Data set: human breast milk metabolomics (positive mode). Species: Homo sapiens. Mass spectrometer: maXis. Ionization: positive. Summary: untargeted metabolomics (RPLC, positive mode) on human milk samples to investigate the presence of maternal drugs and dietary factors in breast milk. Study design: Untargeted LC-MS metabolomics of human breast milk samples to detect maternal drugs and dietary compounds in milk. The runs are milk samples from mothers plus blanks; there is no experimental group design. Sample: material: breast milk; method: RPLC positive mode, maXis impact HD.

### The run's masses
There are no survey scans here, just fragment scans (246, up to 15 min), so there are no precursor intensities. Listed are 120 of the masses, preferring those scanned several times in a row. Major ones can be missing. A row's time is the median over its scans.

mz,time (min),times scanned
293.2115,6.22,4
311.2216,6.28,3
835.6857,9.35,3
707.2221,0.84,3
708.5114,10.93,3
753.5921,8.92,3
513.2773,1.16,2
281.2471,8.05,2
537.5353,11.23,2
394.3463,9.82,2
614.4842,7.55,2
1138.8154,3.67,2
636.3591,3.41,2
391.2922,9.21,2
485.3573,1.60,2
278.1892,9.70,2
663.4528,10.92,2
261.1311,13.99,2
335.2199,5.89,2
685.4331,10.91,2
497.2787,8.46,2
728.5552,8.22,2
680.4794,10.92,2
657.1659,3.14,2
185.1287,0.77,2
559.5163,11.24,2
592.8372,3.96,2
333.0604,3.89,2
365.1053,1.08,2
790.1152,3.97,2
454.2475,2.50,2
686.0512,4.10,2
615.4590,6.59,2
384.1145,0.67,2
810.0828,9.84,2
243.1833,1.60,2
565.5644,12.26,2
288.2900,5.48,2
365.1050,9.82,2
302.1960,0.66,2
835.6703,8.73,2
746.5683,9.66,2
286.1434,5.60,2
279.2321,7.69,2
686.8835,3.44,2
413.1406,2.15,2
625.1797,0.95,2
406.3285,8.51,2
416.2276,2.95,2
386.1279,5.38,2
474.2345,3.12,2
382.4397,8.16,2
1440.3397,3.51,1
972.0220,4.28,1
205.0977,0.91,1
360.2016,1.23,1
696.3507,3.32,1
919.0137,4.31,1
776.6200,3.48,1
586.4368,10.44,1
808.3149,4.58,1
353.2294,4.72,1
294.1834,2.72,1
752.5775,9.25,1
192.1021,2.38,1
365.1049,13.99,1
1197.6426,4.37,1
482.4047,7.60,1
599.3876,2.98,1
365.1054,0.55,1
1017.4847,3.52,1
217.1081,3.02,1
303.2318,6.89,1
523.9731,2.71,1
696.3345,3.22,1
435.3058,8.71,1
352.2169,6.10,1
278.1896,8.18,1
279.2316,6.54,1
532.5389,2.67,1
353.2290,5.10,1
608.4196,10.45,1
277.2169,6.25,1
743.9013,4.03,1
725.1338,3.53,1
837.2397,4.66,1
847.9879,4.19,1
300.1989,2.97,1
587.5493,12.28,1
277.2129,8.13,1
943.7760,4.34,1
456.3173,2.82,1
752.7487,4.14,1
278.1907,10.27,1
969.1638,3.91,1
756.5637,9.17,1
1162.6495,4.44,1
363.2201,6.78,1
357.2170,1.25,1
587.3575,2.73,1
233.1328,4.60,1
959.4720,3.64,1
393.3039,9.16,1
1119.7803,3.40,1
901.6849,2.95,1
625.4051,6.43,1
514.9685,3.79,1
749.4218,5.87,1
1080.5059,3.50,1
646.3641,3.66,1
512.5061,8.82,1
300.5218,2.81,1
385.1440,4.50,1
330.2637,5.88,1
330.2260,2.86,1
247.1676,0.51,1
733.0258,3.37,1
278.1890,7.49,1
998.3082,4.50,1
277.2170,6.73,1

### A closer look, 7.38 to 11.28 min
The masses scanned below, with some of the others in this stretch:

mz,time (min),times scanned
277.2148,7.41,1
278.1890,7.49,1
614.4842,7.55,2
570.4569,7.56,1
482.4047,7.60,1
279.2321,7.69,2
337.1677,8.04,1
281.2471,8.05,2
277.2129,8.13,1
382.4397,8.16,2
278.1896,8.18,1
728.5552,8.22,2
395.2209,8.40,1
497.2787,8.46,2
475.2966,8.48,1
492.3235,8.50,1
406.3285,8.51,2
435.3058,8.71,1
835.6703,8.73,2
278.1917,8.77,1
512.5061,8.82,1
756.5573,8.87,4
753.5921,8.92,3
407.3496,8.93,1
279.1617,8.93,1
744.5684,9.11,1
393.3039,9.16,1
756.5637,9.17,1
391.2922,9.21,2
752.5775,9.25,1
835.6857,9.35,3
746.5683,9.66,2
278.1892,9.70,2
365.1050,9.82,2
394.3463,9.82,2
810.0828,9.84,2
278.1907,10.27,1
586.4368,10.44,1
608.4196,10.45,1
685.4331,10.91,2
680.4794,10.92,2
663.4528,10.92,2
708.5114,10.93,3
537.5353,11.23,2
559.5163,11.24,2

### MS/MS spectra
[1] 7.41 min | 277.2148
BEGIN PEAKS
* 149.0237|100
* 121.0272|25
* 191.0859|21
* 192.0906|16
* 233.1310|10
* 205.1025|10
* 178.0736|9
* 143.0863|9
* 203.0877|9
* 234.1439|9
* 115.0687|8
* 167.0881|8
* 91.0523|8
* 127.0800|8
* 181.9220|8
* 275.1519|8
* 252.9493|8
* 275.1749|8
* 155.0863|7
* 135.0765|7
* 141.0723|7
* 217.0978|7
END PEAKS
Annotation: Tentative composition C18H29O2+. A better scan would help confirm this. Much of the strong signal is not assigned to this ion.

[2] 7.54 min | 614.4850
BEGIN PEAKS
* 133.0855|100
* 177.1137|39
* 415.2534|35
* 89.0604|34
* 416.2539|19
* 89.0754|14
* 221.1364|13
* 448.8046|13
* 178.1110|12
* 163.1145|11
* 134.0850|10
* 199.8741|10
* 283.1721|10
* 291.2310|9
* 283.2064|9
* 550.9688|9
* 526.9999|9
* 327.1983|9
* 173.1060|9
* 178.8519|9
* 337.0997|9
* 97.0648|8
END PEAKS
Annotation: Ion C31H68NO10+, likely [M+NH4]+ of C31H64O10; structure open. Estimated probability 0.75.
Ranked candidates for C31H64O10 [M+NH4]+: CCCCCCCCCCCCCOCCOCCOCCOCCOCCOCCOCCOCCOCCO: 0.37; CC(C)CCCCCCCCCCOCCOCCOCCOCCOCCOCCOCCOCCOCCO: 0.05; not listed: 0.58
Peak assignments: 416.2539 C17H38NO10+ (loss of C14H30); 415.2534 C18H39O10+ (loss of C13H29N); 291.2310 C19H31O2+; 283.2064 C20H27O+; 283.1721 C19H23O2+; 177.1137 C8H17O4+; 133.0855 C6H13O3+; 97.0648 C6H9O+; 89.0604 C4H9O2+

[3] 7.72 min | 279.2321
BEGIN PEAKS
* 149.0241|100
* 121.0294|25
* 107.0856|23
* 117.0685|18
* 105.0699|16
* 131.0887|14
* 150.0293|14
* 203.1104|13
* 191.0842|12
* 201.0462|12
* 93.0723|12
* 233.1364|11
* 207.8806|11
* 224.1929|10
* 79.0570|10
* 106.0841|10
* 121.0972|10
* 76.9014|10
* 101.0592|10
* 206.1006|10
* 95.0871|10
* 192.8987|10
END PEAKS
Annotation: The ion is C18H31O2+. A better scan would help confirm this. Much of the strong signal is not assigned to this ion.

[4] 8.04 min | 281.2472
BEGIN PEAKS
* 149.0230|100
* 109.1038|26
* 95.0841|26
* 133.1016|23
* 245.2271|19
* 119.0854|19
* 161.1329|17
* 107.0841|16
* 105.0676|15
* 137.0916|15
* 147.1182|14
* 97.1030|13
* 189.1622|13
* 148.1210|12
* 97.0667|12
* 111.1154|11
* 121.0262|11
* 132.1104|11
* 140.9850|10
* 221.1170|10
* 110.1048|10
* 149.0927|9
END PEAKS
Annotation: Tentative composition C18H33O2+. Much of the strong signal is not assigned to this ion.

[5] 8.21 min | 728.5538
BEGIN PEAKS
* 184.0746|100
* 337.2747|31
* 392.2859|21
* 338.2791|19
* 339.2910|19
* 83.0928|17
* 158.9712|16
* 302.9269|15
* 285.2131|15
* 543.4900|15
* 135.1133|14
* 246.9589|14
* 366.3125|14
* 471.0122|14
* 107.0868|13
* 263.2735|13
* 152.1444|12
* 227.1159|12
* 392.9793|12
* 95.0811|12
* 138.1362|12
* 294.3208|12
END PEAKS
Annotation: Fragments with one fitting formula: 152.1444 C10H18N+, 107.0868 C8H11+.

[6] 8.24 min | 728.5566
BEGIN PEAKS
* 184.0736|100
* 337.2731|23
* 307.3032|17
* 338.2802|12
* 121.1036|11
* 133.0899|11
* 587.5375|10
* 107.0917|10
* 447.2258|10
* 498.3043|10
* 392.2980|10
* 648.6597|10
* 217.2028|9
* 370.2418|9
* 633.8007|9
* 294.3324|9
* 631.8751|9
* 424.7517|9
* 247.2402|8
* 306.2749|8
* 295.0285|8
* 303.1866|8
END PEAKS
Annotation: Tentative composition C41H79NO7P+. Estimated probability 0.53.
Peak assignments: 587.5375 C39H71O3+ (loss of C2H8NO4P); 338.2802 C17H41NO3P+; 337.2731 C21H37O3+; 307.3032 C21H39O+; 247.2402 C18H31+; 184.0736 C5H15NO4P+

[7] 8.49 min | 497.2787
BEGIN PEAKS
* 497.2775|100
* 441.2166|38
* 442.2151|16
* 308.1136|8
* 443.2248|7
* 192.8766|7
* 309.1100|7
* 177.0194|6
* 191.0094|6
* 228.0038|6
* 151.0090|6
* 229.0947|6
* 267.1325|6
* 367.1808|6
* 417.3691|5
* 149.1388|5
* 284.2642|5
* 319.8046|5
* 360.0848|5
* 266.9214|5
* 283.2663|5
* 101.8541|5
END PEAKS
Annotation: Tentative composition C28H43NaO4P+. This ion alone may not settle the call.

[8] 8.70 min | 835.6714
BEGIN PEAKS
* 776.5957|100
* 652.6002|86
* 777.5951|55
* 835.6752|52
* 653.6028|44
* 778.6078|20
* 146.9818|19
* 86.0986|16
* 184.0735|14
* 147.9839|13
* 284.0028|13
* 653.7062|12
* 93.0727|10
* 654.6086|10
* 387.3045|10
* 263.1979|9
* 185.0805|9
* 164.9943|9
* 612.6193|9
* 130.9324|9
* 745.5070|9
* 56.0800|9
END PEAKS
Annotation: Lipid SM 42:2;O2 (C47H93N2O6P, [M+Na]+); chains and positions are not fixed. Estimated probability 0.92.
Peak assignments: 835.6752 C47H93N2NaO6P+ (precursor); 778.6078 C44H86NNaO6P+ (loss of C3H7N); 777.5951 C43H83N2NaO6P+ (loss of C4H10); 776.5957 C44H84NNaO6P+ (loss of C3H9N)

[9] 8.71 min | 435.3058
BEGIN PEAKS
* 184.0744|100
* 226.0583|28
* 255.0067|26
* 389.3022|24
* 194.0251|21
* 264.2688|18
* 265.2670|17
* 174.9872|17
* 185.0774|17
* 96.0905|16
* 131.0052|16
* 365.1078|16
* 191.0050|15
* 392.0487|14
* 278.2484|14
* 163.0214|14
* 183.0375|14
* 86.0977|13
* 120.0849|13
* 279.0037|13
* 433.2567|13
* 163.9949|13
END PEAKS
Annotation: Precursor loses CH2O2 to 389.3022. Fragments with one fitting formula: 86.0977 C5H12N+. Candidate ion formulas, none certain: C21H43N2O7+ 0.20.

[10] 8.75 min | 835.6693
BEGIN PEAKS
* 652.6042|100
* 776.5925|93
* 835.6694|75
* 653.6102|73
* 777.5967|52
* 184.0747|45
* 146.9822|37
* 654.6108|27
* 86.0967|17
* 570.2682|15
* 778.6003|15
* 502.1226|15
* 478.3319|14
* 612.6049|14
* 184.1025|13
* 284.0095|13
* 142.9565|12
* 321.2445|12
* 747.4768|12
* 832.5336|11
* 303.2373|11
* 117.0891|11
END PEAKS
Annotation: Probably SM 42:2;O2, C47H93N2O6P, as [M+Na]+. Estimated probability 0.76.
Peak assignments: 835.6694 C47H93N2NaO6P+ (precursor); 777.5967 C43H83N2NaO6P+ (loss of C4H10); 776.5925 C44H84NNaO6P+ (loss of C3H9N); 146.9822 C2H5NaO4P+; 86.0967 C5H12N+

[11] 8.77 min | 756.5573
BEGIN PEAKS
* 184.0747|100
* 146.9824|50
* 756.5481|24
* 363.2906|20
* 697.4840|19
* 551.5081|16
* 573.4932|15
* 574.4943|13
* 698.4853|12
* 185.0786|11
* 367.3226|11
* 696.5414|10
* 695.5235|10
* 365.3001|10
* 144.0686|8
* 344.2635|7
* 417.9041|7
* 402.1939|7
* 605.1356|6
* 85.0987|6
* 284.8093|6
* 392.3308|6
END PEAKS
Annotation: Ion C42H79NO8P+, likely [M]+ of C42H79NO8P; structure open. Estimated probability 0.76.
Peak assignments: 756.5481 C42H79NO8P+ (precursor); 697.4840 C39H70O8P+ (loss of C3H9N); 573.4932 C37H65O4+ (loss of C5H14NO4P); 551.5081 C35H67O4+; 367.3226 C23H43O3+; 363.2906 C23H39O3+

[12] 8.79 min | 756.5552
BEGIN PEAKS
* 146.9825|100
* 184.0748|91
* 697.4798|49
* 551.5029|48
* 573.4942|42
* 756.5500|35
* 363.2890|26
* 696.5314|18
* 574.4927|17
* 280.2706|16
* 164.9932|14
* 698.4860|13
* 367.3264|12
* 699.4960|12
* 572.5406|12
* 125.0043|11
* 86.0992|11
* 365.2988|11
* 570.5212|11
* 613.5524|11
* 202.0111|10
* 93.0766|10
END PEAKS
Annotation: Tentative composition C42H79NO8P+. Estimated probability 0.70.
Peak assignments: 756.5500 C42H79NO8P+ (precursor); 699.4960 C39H72O8P+ (loss of C3H7N); 697.4798 C39H70O8P+ (loss of C3H9N); 696.5314 C40H75NO6P+ (loss of C2H4O2); 574.4927 C33H69NO4P+ (loss of C9H10O4); 573.4942 C37H65O4+ (loss of C5H14NO4P); 572.5406 C38H70NO2+ (loss of C4H9O6P); 551.5029 C35H67O4+; 363.2890 C23H39O3+; 202.0111 C3H9NO7P+

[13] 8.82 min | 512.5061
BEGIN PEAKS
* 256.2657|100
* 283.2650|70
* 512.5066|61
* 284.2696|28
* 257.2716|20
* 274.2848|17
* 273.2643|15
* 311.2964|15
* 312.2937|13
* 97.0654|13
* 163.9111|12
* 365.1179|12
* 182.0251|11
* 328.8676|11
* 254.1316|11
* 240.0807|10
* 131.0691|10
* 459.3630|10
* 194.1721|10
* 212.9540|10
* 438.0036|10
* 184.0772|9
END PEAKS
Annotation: Tentative composition C32H66NO3+. A better scan would help confirm this. Estimated probability 0.77.
Peak assignments: 512.5066 C32H66NO3+ (precursor); 311.2964 C20H39O2+; 283.2650 C18H35O2+; 256.2657 C16H34NO+; 131.0691 C6H11O3+; 97.0654 C6H9O+

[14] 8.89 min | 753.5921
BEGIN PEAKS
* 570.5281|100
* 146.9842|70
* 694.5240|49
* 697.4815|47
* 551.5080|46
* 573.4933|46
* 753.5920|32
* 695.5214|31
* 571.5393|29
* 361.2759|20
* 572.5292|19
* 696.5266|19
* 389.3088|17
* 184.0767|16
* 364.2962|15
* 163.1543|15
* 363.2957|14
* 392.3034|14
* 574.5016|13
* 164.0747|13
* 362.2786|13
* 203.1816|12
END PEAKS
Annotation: Tentative composition C41H83N2NaO6P+. Estimated probability 0.56.
Peak assignments: 753.5920 C41H83N2NaO6P+ (precursor); 696.5266 C38H76NNaO6P+ (loss of C3H7N); 203.1816 C15H23+; 184.0767 C12H10NO+; 146.9842 C4H4O4P+

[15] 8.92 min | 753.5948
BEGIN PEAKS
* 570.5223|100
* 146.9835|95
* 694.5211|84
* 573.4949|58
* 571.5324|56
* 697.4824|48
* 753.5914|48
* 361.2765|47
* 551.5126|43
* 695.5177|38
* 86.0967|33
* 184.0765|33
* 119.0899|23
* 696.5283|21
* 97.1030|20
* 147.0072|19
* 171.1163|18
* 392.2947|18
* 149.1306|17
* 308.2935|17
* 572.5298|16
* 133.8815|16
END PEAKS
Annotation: Tentatively the lipid SM 36:1;O2 (C41H83N2O6P, [M+Na]+). A better scan would help confirm this. Estimated probability 0.57.
Peak assignments: 753.5914 C41H83N2NaO6P+ (precursor); 695.5177 C37H73N2NaO6P+ (loss of C4H10); 694.5211 C38H74NNaO6P+ (loss of C3H9N); 184.0765 C12H10NO+; 97.1030 C7H13+; 86.0967 C5H12N+

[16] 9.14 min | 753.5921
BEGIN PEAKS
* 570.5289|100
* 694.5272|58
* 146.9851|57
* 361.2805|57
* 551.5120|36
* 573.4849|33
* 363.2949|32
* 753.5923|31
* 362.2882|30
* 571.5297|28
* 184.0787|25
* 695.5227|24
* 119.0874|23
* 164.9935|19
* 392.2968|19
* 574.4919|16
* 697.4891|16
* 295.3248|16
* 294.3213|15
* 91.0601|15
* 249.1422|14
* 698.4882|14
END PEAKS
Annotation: Tentatively the lipid SM 36:1;O2 (C41H83N2O6P, [M+Na]+). A better scan would help confirm this. Estimated probability 0.69.
Peak assignments: 753.5923 C41H83N2NaO6P+ (precursor); 146.9851 C4H4O4P+; 119.0874 C9H11+

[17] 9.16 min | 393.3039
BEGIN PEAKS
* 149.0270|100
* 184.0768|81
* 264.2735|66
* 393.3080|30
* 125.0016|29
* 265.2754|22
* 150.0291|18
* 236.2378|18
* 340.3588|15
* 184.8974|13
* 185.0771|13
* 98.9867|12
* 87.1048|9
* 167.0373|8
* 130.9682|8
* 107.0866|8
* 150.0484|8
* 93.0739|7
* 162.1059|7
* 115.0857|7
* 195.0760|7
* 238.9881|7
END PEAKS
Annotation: Fragments with one fitting formula: 115.0857 C5H11N2O+, 107.0866 C8H11+.

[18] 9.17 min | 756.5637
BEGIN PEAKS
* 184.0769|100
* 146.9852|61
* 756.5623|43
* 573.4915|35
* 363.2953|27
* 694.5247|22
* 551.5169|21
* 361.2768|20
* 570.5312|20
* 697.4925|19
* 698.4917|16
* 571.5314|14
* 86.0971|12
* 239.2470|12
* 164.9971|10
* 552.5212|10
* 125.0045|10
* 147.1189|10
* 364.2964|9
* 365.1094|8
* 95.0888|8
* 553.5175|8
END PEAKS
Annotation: Tentatively the lipid PC 34:2;O (C42H80NO9P, [M+H-H2O]+). A better scan would help confirm this. Estimated probability 0.56.
Peak assignments: 756.5623 C42H79NO8P+ (precursor); 573.4915 C37H65O4+ (loss of C5H14NO4P); 571.5314 C35H71O5+ (loss of C7H8NO3P); 551.5169 C39H67O+; 361.2768 C23H37O3+; 184.0769 C12H10NO+; 146.9852 C4H4O4P+; 86.0971 C5H12N+

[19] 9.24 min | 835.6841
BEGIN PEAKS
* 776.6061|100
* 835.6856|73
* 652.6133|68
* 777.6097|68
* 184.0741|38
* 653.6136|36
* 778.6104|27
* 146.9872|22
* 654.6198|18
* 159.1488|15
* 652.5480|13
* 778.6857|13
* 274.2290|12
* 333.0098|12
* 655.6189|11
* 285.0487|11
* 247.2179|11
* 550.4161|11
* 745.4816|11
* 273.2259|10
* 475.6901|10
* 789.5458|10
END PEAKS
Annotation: Precursor loses C3H9N to 776.6061, C6H12O6 to 655.6189.

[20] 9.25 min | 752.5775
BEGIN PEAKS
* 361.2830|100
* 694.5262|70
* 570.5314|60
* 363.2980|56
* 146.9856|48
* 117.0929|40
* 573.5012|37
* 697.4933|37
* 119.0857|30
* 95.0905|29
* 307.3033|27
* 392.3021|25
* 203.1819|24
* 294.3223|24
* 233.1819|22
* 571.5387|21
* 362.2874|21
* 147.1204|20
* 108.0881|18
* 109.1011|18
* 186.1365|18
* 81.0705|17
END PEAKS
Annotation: Fragments with one fitting formula: 117.0929 C6H13O2+, 81.0705 C6H9+.

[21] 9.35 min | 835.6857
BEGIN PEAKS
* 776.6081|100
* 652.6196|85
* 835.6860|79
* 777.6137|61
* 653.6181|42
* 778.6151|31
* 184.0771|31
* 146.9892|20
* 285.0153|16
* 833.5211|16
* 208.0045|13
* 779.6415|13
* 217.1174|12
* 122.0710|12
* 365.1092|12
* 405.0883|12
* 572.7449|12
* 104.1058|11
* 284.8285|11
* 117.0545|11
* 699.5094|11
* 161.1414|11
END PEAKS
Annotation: Precursor loses C3H9N to 776.6081. Fragments with one fitting formula: 161.1414 C6H17N4O+, 117.0545 C5H9O3+, 104.1058 C5H14NO+.

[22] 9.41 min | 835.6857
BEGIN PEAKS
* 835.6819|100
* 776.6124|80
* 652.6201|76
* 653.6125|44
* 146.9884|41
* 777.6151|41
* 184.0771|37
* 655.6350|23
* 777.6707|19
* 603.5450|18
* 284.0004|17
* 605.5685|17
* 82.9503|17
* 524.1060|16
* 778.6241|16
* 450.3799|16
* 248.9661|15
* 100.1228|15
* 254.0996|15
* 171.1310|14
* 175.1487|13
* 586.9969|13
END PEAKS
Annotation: Precursor loses C3H9N to 776.6124.

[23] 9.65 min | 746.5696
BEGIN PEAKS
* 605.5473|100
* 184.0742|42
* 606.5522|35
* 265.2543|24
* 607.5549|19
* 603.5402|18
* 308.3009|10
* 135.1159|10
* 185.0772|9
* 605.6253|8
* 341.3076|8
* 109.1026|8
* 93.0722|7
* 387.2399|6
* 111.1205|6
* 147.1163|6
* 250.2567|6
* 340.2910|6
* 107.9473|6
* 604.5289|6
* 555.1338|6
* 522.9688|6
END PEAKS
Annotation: The ion is C41H81NO8P+. Estimated probability 0.99. Likely class: Glycerophospholipids.
Peak assignments: 603.5402 C39H71O4+; 341.3076 C21H41O3+; 265.2543 C18H33O+; 147.1163 C11H15+; 135.1159 C10H15+; 109.1026 C8H13+

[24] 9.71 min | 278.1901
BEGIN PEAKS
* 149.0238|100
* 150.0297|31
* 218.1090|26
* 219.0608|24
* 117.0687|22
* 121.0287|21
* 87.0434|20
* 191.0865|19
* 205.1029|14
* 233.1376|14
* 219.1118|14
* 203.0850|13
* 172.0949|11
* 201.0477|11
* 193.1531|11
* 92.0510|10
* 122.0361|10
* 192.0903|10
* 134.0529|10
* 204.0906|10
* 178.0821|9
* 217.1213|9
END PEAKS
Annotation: Tentative composition C20H24N+. Much of the strong signal is not assigned to this ion.

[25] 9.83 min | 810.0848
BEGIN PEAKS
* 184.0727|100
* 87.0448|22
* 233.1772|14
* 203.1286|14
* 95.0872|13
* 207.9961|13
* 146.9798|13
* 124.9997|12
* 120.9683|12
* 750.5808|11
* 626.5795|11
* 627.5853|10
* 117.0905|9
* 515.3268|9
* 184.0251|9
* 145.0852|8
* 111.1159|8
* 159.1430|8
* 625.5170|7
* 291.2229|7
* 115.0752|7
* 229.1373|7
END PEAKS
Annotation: Fragments with one fitting formula: 111.1159 C8H15+, 95.0872 C7H11+, 87.0448 C4H7O2+.

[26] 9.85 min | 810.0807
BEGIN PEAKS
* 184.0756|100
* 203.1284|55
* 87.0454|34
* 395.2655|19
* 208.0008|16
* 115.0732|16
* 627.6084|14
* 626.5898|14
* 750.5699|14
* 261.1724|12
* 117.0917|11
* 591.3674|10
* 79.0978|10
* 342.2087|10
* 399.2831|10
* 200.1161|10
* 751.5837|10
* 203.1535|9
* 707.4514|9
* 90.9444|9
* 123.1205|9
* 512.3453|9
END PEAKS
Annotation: Fragments with one fitting formula: 87.0454 C4H7O2+.

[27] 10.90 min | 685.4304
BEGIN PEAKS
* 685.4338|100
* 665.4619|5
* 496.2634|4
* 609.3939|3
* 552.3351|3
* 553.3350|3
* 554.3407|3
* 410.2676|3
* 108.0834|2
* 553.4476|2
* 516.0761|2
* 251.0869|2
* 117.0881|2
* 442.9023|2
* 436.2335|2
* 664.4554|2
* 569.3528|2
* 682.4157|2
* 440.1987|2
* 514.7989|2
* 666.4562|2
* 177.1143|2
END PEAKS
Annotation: Tentative composition C42H63NaO4P+. This ion alone may not settle the call.

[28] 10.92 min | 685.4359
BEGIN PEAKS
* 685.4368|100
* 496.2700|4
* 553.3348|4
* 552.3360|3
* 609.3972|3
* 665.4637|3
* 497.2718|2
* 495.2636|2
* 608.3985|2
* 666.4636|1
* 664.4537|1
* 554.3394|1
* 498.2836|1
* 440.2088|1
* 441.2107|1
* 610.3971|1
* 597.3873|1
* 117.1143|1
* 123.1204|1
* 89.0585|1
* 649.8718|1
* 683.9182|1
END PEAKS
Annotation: Tentative composition C42H63NaO4P+. This ion alone may not settle the call.

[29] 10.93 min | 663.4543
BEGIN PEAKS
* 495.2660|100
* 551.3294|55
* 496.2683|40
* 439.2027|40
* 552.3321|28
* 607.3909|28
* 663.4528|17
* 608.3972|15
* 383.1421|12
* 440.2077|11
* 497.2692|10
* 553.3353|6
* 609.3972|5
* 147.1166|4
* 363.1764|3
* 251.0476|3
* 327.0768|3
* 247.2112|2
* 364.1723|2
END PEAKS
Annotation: Neutral formula C42H63O4P ([M+H]+); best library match Tris(2,4-di-tert-butylphenyl)phosphate, SMILES c1(C(C)(C)C)ccc(OP(=O)(Oc2ccc(C(C)(C)C)cc2C(C)(C)C)Oc2ccc(C(C)(C)C)cc2C(C)(C)C)c(C(C)(C)C)c1. Compound class: Organic phosphoric acids and derivatives.
Peak assignments: 663.4528 C42H64O4P+ (precursor); 607.3909 C38H56O4P+ (loss of C4H8); 551.3294 C34H48O4P+ (loss of C8H16); 495.2660 C30H40O4P+ (loss of C12H24); 439.2027 C26H32O4P+; 383.1421 C22H24O4P+; 327.0768 C18H16O4P+

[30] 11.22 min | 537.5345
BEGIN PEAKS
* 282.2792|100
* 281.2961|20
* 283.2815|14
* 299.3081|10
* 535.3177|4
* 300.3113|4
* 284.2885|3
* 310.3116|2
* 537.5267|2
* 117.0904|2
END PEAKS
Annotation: [M+H]+ of C34H68N2O2; a weak lead is N-[2-(hexadecanoylamino)ethyl]hexadecanamide, CCCCCCCCCCCCCCCC(=O)NCCNC(=O)CCCCCCCCCCCCCCC or something close to it. Estimated probability 0.65. Likely class: Fatty Acyls.
Peak assignments: 299.3081 C18H39N2O+; 282.2792 C18H36NO+; 281.2961 C18H37N2+

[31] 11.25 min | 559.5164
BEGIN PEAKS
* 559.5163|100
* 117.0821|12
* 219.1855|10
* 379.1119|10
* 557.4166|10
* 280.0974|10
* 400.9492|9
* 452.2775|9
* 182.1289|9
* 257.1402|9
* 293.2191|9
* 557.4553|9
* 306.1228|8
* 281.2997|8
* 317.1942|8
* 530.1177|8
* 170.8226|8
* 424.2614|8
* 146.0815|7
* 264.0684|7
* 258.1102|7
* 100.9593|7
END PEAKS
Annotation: Appears at about the same time as scan 30, and the two masses fit one molecule, C34H68N2O2, as [M+H]+ there and [M+Na]+ here. The ion is then C34H68N2NaO2+.

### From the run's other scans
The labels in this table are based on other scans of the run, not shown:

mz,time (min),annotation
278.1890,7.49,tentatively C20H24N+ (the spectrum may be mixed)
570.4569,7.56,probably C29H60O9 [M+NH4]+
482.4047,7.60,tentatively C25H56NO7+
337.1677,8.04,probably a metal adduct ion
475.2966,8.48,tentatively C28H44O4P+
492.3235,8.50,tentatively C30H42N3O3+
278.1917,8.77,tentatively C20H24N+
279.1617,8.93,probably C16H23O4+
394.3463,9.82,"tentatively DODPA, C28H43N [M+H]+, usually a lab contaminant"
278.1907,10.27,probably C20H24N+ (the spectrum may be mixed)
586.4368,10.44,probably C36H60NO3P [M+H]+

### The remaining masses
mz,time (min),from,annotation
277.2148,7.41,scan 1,tentatively C18H29O2+ (the spectrum may be mixed)
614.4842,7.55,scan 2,probably C31H64O10 [M+NH4]+
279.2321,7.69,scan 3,probably C18H31O2+ (the spectrum may be mixed)
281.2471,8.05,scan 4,tentatively C18H33O2+ (the spectrum may be mixed)
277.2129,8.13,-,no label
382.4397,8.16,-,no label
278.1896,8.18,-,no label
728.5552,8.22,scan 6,tentatively C41H79NO7P+
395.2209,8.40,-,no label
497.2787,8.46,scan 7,tentatively C28H43NaO4P+
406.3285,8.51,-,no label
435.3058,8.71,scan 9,no label
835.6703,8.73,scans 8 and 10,"SM 42:2;O2, C47H93N2O6P [M+Na]+"
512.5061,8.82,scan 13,tentatively C32H66NO3+
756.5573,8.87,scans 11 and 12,probably C42H79NO8P [M]+
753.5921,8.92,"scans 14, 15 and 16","tentatively SM 36:1;O2, C41H83N2O6P [M+Na]+"
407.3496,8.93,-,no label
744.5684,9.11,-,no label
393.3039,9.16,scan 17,no label
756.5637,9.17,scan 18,"tentatively PC 34:2;O, C42H80NO9P [M+H-H2O]+"
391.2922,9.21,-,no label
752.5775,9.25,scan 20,no label
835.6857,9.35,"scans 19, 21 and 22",no label
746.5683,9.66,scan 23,C41H81NO8P+
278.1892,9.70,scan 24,tentatively C20H24N+ (the spectrum may be mixed)
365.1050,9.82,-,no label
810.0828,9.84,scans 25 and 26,no label
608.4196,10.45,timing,probably [M+Na]+ of the molecule that gives 586.4368 (C36H60NO3P)
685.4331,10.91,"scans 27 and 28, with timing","probably [M+Na]+ of the molecule that gives 663.4528 (putatively Tris(2,4-di-tert-butylphenyl)phosphate), usually a lab contaminant"
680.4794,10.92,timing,"probably [M+NH4]+ of the molecule that gives 663.4528 (putatively Tris(2,4-di-tert-butylphenyl)phosphate), usually a lab contaminant"
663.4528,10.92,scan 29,"putatively Tris(2,4-di-tert-butylphenyl)phosphate, C42H63O4P [M+H]+, usually a lab contaminant"
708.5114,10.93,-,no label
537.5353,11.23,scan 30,"tentatively N-[2-(hexadecanoylamino)ethyl]hexadecanamide or an isomer, C34H68N2O2 [M+H]+, usually a lab contaminant"
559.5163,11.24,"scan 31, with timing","probably [M+Na]+ of the molecule that gives 537.5353 (tentatively N-[2-(hexadecanoylamino)ethyl]hexadecanamide or an isomer), usually a lab contaminant"

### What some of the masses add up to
- At 10.44 min, 2 masses probably come from one molecule, C36H60NO3P: 586.4368 [M+H]+ and 608.4196 [M+Na]+.
- At 10.92 min, 3 masses probably come from one molecule, putatively Tris(2,4-di-tert-butylphenyl)phosphate (C42H63O4P), usually a lab contaminant: 663.4528 [M+H]+, 685.4331 [M+Na]+ and 680.4794 [M+NH4]+.
- At 11.23 min, 2 masses probably come from one molecule, tentatively N-[2-(hexadecanoylamino)ethyl]hexadecanamide or an isomer (C34H68N2O2), usually a lab contaminant: 537.5353 [M+H]+ and 559.5163 [M+Na]+.